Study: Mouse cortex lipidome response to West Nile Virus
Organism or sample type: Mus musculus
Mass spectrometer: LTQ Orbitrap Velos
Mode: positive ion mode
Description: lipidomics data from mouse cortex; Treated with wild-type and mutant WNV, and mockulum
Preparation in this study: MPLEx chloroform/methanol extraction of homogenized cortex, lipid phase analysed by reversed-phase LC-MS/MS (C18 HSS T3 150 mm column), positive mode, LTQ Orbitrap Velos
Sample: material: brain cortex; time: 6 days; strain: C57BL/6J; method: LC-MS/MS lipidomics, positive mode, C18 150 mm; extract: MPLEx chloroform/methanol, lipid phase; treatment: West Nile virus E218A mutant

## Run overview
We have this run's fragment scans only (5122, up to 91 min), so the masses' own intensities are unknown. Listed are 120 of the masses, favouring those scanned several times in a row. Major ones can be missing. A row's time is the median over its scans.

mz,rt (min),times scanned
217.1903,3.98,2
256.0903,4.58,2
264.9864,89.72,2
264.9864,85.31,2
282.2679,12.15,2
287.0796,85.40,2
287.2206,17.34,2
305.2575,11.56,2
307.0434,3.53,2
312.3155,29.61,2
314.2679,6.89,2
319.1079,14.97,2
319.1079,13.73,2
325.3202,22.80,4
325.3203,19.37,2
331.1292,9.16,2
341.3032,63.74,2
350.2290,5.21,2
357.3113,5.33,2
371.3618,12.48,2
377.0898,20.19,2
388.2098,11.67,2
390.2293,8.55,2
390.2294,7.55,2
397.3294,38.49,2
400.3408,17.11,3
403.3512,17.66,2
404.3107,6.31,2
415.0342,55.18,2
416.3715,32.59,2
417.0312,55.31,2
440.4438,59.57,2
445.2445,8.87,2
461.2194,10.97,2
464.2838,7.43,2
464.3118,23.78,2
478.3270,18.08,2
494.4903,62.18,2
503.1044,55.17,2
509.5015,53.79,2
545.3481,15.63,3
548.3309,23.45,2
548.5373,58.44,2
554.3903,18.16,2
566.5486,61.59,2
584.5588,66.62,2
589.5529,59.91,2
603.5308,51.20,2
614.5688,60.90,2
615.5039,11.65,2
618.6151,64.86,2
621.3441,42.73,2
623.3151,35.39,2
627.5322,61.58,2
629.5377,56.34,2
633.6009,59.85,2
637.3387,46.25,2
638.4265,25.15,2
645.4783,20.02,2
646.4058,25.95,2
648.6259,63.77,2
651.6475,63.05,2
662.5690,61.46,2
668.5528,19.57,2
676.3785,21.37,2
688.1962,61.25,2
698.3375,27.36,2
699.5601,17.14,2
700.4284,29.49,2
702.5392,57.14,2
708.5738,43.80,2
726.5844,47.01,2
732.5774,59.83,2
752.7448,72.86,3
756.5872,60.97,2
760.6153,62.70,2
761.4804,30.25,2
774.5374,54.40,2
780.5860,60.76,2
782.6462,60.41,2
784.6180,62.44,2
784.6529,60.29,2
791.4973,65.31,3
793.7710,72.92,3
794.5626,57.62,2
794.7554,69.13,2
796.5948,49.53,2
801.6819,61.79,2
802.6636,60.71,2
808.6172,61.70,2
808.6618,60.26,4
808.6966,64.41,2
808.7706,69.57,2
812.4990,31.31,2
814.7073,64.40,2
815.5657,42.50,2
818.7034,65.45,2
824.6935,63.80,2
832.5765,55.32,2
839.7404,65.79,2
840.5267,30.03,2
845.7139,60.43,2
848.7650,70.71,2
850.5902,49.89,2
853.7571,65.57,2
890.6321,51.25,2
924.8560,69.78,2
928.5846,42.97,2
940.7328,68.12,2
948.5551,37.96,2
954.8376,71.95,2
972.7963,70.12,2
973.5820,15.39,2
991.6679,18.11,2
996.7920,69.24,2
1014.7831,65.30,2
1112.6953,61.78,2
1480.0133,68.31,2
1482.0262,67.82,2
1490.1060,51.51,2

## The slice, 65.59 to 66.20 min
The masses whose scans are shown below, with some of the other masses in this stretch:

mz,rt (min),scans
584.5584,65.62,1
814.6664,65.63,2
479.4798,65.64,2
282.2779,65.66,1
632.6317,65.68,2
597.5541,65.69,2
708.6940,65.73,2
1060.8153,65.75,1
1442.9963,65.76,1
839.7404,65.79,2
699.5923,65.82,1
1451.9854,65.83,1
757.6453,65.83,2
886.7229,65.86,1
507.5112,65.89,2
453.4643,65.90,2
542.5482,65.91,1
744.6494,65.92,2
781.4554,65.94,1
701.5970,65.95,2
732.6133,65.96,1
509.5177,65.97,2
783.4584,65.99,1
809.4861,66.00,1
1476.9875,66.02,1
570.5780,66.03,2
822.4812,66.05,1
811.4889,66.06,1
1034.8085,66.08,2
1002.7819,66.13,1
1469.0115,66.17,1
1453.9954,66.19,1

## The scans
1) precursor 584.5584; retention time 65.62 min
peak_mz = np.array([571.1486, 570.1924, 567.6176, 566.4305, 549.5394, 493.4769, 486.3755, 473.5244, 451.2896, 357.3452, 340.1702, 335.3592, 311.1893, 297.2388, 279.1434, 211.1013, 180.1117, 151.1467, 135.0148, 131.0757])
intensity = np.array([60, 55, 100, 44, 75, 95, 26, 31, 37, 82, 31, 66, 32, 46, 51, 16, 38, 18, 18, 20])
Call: Ion formula C36H74NO4+; adduct and structure open. This scan alone may not settle the call.

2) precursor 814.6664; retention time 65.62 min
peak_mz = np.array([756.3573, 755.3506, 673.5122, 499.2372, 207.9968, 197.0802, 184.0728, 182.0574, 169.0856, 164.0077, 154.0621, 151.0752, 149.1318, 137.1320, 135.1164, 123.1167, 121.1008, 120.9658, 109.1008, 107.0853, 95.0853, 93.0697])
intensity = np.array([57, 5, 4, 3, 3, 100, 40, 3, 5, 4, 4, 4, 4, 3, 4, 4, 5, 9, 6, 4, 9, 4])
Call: Low-mass fragments fit 109.1008 C8H13+, 95.0853 C7H11+. No formula scored well. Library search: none.

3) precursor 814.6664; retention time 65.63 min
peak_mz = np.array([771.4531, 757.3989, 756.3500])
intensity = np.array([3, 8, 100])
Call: Tentative composition C54H88NO4+. This scan alone may not settle the call. Much of the strong signal is not assigned to this ion.

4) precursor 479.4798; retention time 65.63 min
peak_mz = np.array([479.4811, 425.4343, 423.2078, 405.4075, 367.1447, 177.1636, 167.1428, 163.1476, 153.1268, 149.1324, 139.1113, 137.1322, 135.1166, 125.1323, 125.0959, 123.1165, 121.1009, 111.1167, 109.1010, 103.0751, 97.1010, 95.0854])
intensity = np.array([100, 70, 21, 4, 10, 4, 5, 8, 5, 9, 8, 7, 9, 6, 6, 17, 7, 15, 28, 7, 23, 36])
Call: Tentative composition C32H63O2+.
Peak assignments: 95.0854 C7H11+; 97.1010 C7H13+; 103.0751 C5H11O2+; 109.1010 C8H13+; 111.1167 C8H15+; 121.1009 C9H13+; 123.1165 C9H15+; 125.0959 C8H13O+; 125.1323 C9H17+; 135.1166 C10H15+; 137.1322 C10H17+; 139.1113 C9H15O+; 149.1324 C11H17+; 153.1268 C10H17O+; 163.1476 C12H19+; 167.1428 C11H19O+; 177.1636 C13H21+; 405.4075 C28H53O+ loss of C4H10O; 425.4343 C28H57O2+ loss of C4H6; 479.4811 C32H63O2+ precursor

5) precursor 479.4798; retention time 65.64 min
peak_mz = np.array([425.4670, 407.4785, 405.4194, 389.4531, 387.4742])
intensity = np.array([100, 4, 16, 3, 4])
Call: Ion formula C32H63O2+; adduct and structure open. This scan alone may not settle the call. Much of the strong signal is not assigned to this ion.

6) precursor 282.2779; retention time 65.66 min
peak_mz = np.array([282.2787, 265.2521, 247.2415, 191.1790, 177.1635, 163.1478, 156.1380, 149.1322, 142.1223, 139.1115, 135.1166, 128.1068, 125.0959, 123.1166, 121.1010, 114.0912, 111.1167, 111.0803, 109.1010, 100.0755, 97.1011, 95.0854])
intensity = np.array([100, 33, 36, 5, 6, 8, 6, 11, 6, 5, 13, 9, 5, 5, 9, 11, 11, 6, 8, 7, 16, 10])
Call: Ion formula C18H36NO+; adduct and structure open.
Peak assignments: 95.0854 C7H11+ loss of C11H25NO; 97.1011 C7H13+ loss of C11H23NO; 100.0755 C5H10NO+ loss of C13H26; 109.1010 C8H13+ loss of C10H23NO; 111.0803 C7H11O+ loss of C11H25N; 111.1167 C8H15+ loss of C10H21NO; 114.0912 C6H12NO+ loss of C12H24; 121.1010 C9H13+; 123.1166 C9H15+ loss of C9H21NO; 125.0959 C8H13O+ loss of C10H23N; 128.1068 C7H14NO+ loss of C11H22; 135.1166 C10H15+; 139.1115 C9H15O+ loss of C9H21N; 142.1223 C8H16NO+ loss of C10H20; 149.1322 C11H17+; 156.1380 C9H18NO+ loss of C9H18; 247.2415 C18H31+ loss of H2O + NH3; 265.2521 C18H33O+ loss of NH3; 282.2787 C18H36NO+ precursor

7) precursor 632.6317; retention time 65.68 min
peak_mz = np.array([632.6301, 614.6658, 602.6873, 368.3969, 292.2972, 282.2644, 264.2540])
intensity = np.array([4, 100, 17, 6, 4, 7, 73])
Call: Ion formula C42H82NO2+; adduct and structure open. This scan alone may not settle the call. Much of the strong signal is not assigned to this ion.

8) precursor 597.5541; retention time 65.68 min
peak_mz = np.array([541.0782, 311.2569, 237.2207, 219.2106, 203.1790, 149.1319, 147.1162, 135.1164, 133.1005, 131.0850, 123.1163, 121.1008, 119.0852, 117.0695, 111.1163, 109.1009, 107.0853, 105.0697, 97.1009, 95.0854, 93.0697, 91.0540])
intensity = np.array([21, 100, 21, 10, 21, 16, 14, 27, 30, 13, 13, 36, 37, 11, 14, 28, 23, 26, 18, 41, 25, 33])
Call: Ranked ion formulas (unconfirmed): C36H73N2O4+, score 0.72. Assuming C36H73N2O4+: peaks explained: 311.2569 C19H35O3+, 237.2207 C16H29O+, 219.2106 C16H27+, 203.1790 C15H23+, 149.1319 C11H17+, 147.1162 C11H15+, 135.1164 C10H15+, 133.1005 C10H13+, 131.0850 C10H11+, 123.1163 C9H15+, 121.1008 C9H13+, 119.0852 C9H11+, 117.0695 C9H9+, 111.1163 C8H15+, 109.1009 C8H13+, 107.0853 C8H11+, 105.0697 C8H9+, 97.1009 C7H13+, 95.0854 C7H11+, 93.0697 C7H9+, 91.0540 C7H7+. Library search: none.

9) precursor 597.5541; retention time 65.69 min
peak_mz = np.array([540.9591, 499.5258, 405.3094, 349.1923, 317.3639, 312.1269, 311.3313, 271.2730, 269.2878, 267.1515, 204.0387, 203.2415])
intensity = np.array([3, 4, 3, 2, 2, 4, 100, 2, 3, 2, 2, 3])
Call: Ranked ion formulas (unconfirmed): C36H73N2O4+, score 0.33. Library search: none.

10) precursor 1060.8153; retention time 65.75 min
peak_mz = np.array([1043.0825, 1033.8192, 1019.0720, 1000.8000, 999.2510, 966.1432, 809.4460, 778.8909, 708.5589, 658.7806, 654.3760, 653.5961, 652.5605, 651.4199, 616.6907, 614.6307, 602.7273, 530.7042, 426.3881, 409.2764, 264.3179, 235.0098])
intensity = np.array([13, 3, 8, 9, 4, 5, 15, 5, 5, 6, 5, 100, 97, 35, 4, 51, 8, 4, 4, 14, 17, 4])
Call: Likely formula C63H112NO9P ([M+H]+, ion C63H113NO9P+). The selected precursor is its M+2 isotope peak.

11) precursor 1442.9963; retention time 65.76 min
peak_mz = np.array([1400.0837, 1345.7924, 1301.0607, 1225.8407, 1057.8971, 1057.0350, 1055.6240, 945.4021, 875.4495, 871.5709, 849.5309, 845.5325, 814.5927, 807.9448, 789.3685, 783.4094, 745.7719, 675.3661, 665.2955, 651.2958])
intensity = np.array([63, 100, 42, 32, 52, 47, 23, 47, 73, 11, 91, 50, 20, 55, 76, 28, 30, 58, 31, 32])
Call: Tentative composition C79H146NO17P2+. This scan alone may not settle the call. Much of the strong signal is not assigned to this ion.

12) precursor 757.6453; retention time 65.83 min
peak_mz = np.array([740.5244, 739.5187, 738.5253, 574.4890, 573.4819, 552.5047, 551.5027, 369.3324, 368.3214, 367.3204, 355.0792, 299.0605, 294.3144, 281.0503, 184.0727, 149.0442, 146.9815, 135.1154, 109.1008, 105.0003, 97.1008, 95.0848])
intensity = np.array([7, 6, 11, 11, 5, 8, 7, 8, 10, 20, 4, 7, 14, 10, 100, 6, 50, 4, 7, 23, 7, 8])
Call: Low-mass fragments fit 149.0442 C5H9O5+, 109.1008 C8H13+, 97.1008 C7H13+, 95.0848 C7H11+. No formula scored well. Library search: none.

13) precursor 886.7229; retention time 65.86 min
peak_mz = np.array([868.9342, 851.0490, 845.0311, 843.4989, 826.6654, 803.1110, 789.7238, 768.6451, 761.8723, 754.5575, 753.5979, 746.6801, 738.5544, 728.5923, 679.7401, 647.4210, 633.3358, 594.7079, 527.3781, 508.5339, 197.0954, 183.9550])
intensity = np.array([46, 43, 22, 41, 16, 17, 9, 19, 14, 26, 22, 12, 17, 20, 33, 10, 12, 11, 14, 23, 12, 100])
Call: Tentative composition C51H101NO8P+. This scan alone may not settle the call.

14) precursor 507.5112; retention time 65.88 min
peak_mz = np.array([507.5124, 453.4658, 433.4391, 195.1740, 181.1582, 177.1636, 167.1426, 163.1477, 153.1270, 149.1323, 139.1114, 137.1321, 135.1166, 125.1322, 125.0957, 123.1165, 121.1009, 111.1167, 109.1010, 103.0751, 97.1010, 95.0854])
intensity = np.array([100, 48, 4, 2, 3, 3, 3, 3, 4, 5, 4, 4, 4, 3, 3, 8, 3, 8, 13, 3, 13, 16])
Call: Tentative composition C34H67O2+.
Peak assignments: 95.0854 C7H11+; 97.1010 C7H13+; 103.0751 C5H11O2+; 109.1010 C8H13+; 111.1167 C8H15+; 121.1009 C9H13+; 123.1165 C9H15+; 125.0957 C8H13O+; 125.1322 C9H17+; 135.1166 C10H15+; 137.1321 C10H17+; 139.1114 C9H15O+; 149.1323 C11H17+; 153.1270 C10H17O+; 163.1477 C12H19+; 167.1426 C11H19O+; 177.1636 C13H21+; 181.1582 C12H21O+; 195.1740 C13H23O+; 433.4391 C30H57O+ loss of C4H10O; 453.4658 C30H61O2+ loss of C4H6; 507.5124 C34H67O2+ precursor

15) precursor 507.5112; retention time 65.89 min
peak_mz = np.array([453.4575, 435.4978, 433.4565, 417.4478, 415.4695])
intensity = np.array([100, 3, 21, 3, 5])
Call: Tentative composition C34H67O2+. This scan alone may not settle the call. Much of the strong signal is not assigned to this ion.

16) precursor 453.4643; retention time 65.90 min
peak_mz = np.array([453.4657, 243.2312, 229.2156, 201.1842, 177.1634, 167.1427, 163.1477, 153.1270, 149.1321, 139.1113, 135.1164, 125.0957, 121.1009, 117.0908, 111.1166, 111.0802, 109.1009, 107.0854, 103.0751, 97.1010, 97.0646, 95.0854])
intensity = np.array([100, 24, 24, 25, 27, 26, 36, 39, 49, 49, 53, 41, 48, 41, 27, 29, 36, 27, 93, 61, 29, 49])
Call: [M+H]+ of C30H60O2; a weak lead is methyl nonacosanoate, CCCCCCCCCCCCCCCCCCCCCCCCCCCCC(=O)OC or something close to it.
Chance of each structure for C30H60O2 [M+H]+: methyl nonacosanoate, CCCCCCCCCCCCCCCCCCCCCCCCCCCCC(=O)OC (37%); ethyl octacosanoate, CCCCCCCCCCCCCCCCCCCCCCCCCCCC(=O)OCC (6%); Octyl docosanoate, CCCCCCCCCCCCCCCCCCCCCC(=O)OCCCCCCCC (4%); not listed (53%)
Peak assignments: 95.0854 C7H11+; 97.0646 C6H9O+; 97.1010 C7H13+; 103.0751 C5H11O2+; 107.0854 C8H11+; 109.1009 C8H13+; 111.0802 C7H11O+; 111.1166 C8H15+; 117.0908 C6H13O2+; 121.1009 C9H13+; 125.0957 C8H13O+; 135.1164 C10H15+; 139.1113 C9H15O+; 149.1321 C11H17+; 153.1270 C10H17O+; 163.1477 C12H19+; 167.1427 C11H19O+; 177.1634 C13H21+; 201.1842 C12H25O2+; 229.2156 C14H29O2+; 243.2312 C15H31O2+; 453.4657 C30H61O2+ precursor

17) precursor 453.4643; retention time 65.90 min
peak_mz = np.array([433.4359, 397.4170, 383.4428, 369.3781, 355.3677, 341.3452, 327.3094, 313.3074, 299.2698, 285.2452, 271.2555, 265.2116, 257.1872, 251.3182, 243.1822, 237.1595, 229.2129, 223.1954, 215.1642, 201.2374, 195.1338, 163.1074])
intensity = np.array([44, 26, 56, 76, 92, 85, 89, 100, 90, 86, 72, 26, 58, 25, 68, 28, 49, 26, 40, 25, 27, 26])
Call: Tentative composition C30H61O2+. Much of the strong signal is not assigned to this ion.

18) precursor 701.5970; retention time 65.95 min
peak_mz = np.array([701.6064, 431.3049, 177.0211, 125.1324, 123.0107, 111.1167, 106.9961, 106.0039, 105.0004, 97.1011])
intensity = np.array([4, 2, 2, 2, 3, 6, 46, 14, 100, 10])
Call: Low-mass fragments fit 111.1167 C8H15+, 97.1011 C7H13+. No formula scored well. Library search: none.

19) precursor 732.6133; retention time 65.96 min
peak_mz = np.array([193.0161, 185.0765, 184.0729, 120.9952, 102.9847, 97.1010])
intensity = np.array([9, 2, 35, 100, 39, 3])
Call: Ranked ion formulas (unconfirmed): C42H86NO6S+, score 0.10. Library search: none.

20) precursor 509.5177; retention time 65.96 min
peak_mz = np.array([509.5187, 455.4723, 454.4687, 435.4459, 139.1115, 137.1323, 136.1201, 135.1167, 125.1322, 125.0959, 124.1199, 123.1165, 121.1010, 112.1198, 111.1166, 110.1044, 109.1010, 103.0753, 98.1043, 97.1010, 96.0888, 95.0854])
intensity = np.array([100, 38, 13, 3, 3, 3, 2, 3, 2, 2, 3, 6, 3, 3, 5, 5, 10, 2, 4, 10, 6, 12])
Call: Low-mass fragments fit 139.1115 C9H15O+, 137.1323 C10H17+, 135.1167 C10H15+, 125.1322 C9H17+, 125.0959 C8H13O+, 123.1165 C9H15+, 121.1010 C9H13+, 111.1166 C8H15+, 109.1010 C8H13+, 103.0753 C5H11O2+, 97.1010 C7H13+, 95.0854 C7H11+. No formula scored well. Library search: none.

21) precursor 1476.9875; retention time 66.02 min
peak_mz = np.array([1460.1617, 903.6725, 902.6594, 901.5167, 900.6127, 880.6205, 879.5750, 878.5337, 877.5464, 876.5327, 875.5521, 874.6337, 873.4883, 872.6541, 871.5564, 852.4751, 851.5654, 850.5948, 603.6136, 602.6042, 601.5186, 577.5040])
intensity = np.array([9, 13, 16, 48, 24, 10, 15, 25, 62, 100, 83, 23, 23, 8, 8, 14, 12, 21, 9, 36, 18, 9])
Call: Tentative composition C81H146NaO17P2+. The selected precursor is its M+1 isotope peak.

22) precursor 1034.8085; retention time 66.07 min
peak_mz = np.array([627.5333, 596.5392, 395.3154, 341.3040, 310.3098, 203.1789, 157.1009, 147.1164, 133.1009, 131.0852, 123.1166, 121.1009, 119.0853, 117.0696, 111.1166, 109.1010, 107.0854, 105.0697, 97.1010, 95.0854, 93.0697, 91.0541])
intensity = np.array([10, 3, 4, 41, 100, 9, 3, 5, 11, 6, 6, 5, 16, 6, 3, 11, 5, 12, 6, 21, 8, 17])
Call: Low-mass fragments fit 133.1009 C10H13+, 131.0852 C10H11+, 123.1166 C9H15+, 121.1009 C9H13+, 119.0853 C9H11+, 117.0696 C9H9+, 109.1010 C8H13+, 107.0854 C8H11+, 105.0697 C8H9+, 97.1010 C7H13+, 95.0854 C7H11+, 93.0697 C7H9+, 91.0541 C7H7+. Often a marker: 91.0541 (benzyl or tropylium); isomers are possible. No formula scored well. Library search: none.

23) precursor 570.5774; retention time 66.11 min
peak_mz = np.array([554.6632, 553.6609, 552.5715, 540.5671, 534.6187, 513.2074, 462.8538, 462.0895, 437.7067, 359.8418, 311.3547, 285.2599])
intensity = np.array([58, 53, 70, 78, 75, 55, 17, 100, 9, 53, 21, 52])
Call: Reads as inorganic or metal-containing ion.

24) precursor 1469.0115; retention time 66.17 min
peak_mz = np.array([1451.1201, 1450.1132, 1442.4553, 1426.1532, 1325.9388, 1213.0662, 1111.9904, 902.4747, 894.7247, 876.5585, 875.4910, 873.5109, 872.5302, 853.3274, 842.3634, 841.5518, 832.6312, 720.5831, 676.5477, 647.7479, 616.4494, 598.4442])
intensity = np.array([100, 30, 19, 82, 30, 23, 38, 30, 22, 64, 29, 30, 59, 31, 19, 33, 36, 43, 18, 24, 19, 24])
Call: Tentative composition C81H148NO17P2+. This scan alone may not settle the call. Much of the strong signal is not assigned to this ion.

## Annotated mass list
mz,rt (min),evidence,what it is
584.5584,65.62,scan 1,probably C36H74NO4+
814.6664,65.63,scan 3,tentatively C54H88NO4+ (the spectrum may be mixed)
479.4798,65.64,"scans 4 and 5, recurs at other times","tentatively C32H63O2+ (perhaps background, or a peak's tail)"
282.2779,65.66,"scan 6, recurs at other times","C18H36NO+ (perhaps background, or a peak's tail)"
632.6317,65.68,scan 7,probably C42H82NO2+ (the spectrum may be mixed)
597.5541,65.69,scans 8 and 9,unknown
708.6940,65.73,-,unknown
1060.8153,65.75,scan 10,perhaps an isotope peak of C63H113NO9P+
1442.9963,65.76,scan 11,tentatively C79H146NO17P2+ (the spectrum may be mixed)
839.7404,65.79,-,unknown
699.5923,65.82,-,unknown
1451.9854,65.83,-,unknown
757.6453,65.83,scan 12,unknown
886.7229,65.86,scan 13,tentatively C51H101NO8P+
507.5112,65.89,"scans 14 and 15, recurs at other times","tentatively C34H67O2+ (perhaps background, or a peak's tail)"
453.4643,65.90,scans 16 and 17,"tentatively methyl nonacosanoate or an isomer, C30H60O2 [M+H]+"
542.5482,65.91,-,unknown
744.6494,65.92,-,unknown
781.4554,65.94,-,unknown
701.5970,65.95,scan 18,unknown
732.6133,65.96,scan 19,unknown
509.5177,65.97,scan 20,unknown
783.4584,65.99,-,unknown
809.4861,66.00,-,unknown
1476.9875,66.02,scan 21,perhaps an isotope peak of C81H146NaO17P2+
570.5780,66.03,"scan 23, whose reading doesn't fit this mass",unknown
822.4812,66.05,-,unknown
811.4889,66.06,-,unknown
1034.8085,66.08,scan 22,unknown
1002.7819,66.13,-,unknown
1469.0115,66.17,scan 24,tentatively C81H148NO17P2+ (the spectrum may be mixed)
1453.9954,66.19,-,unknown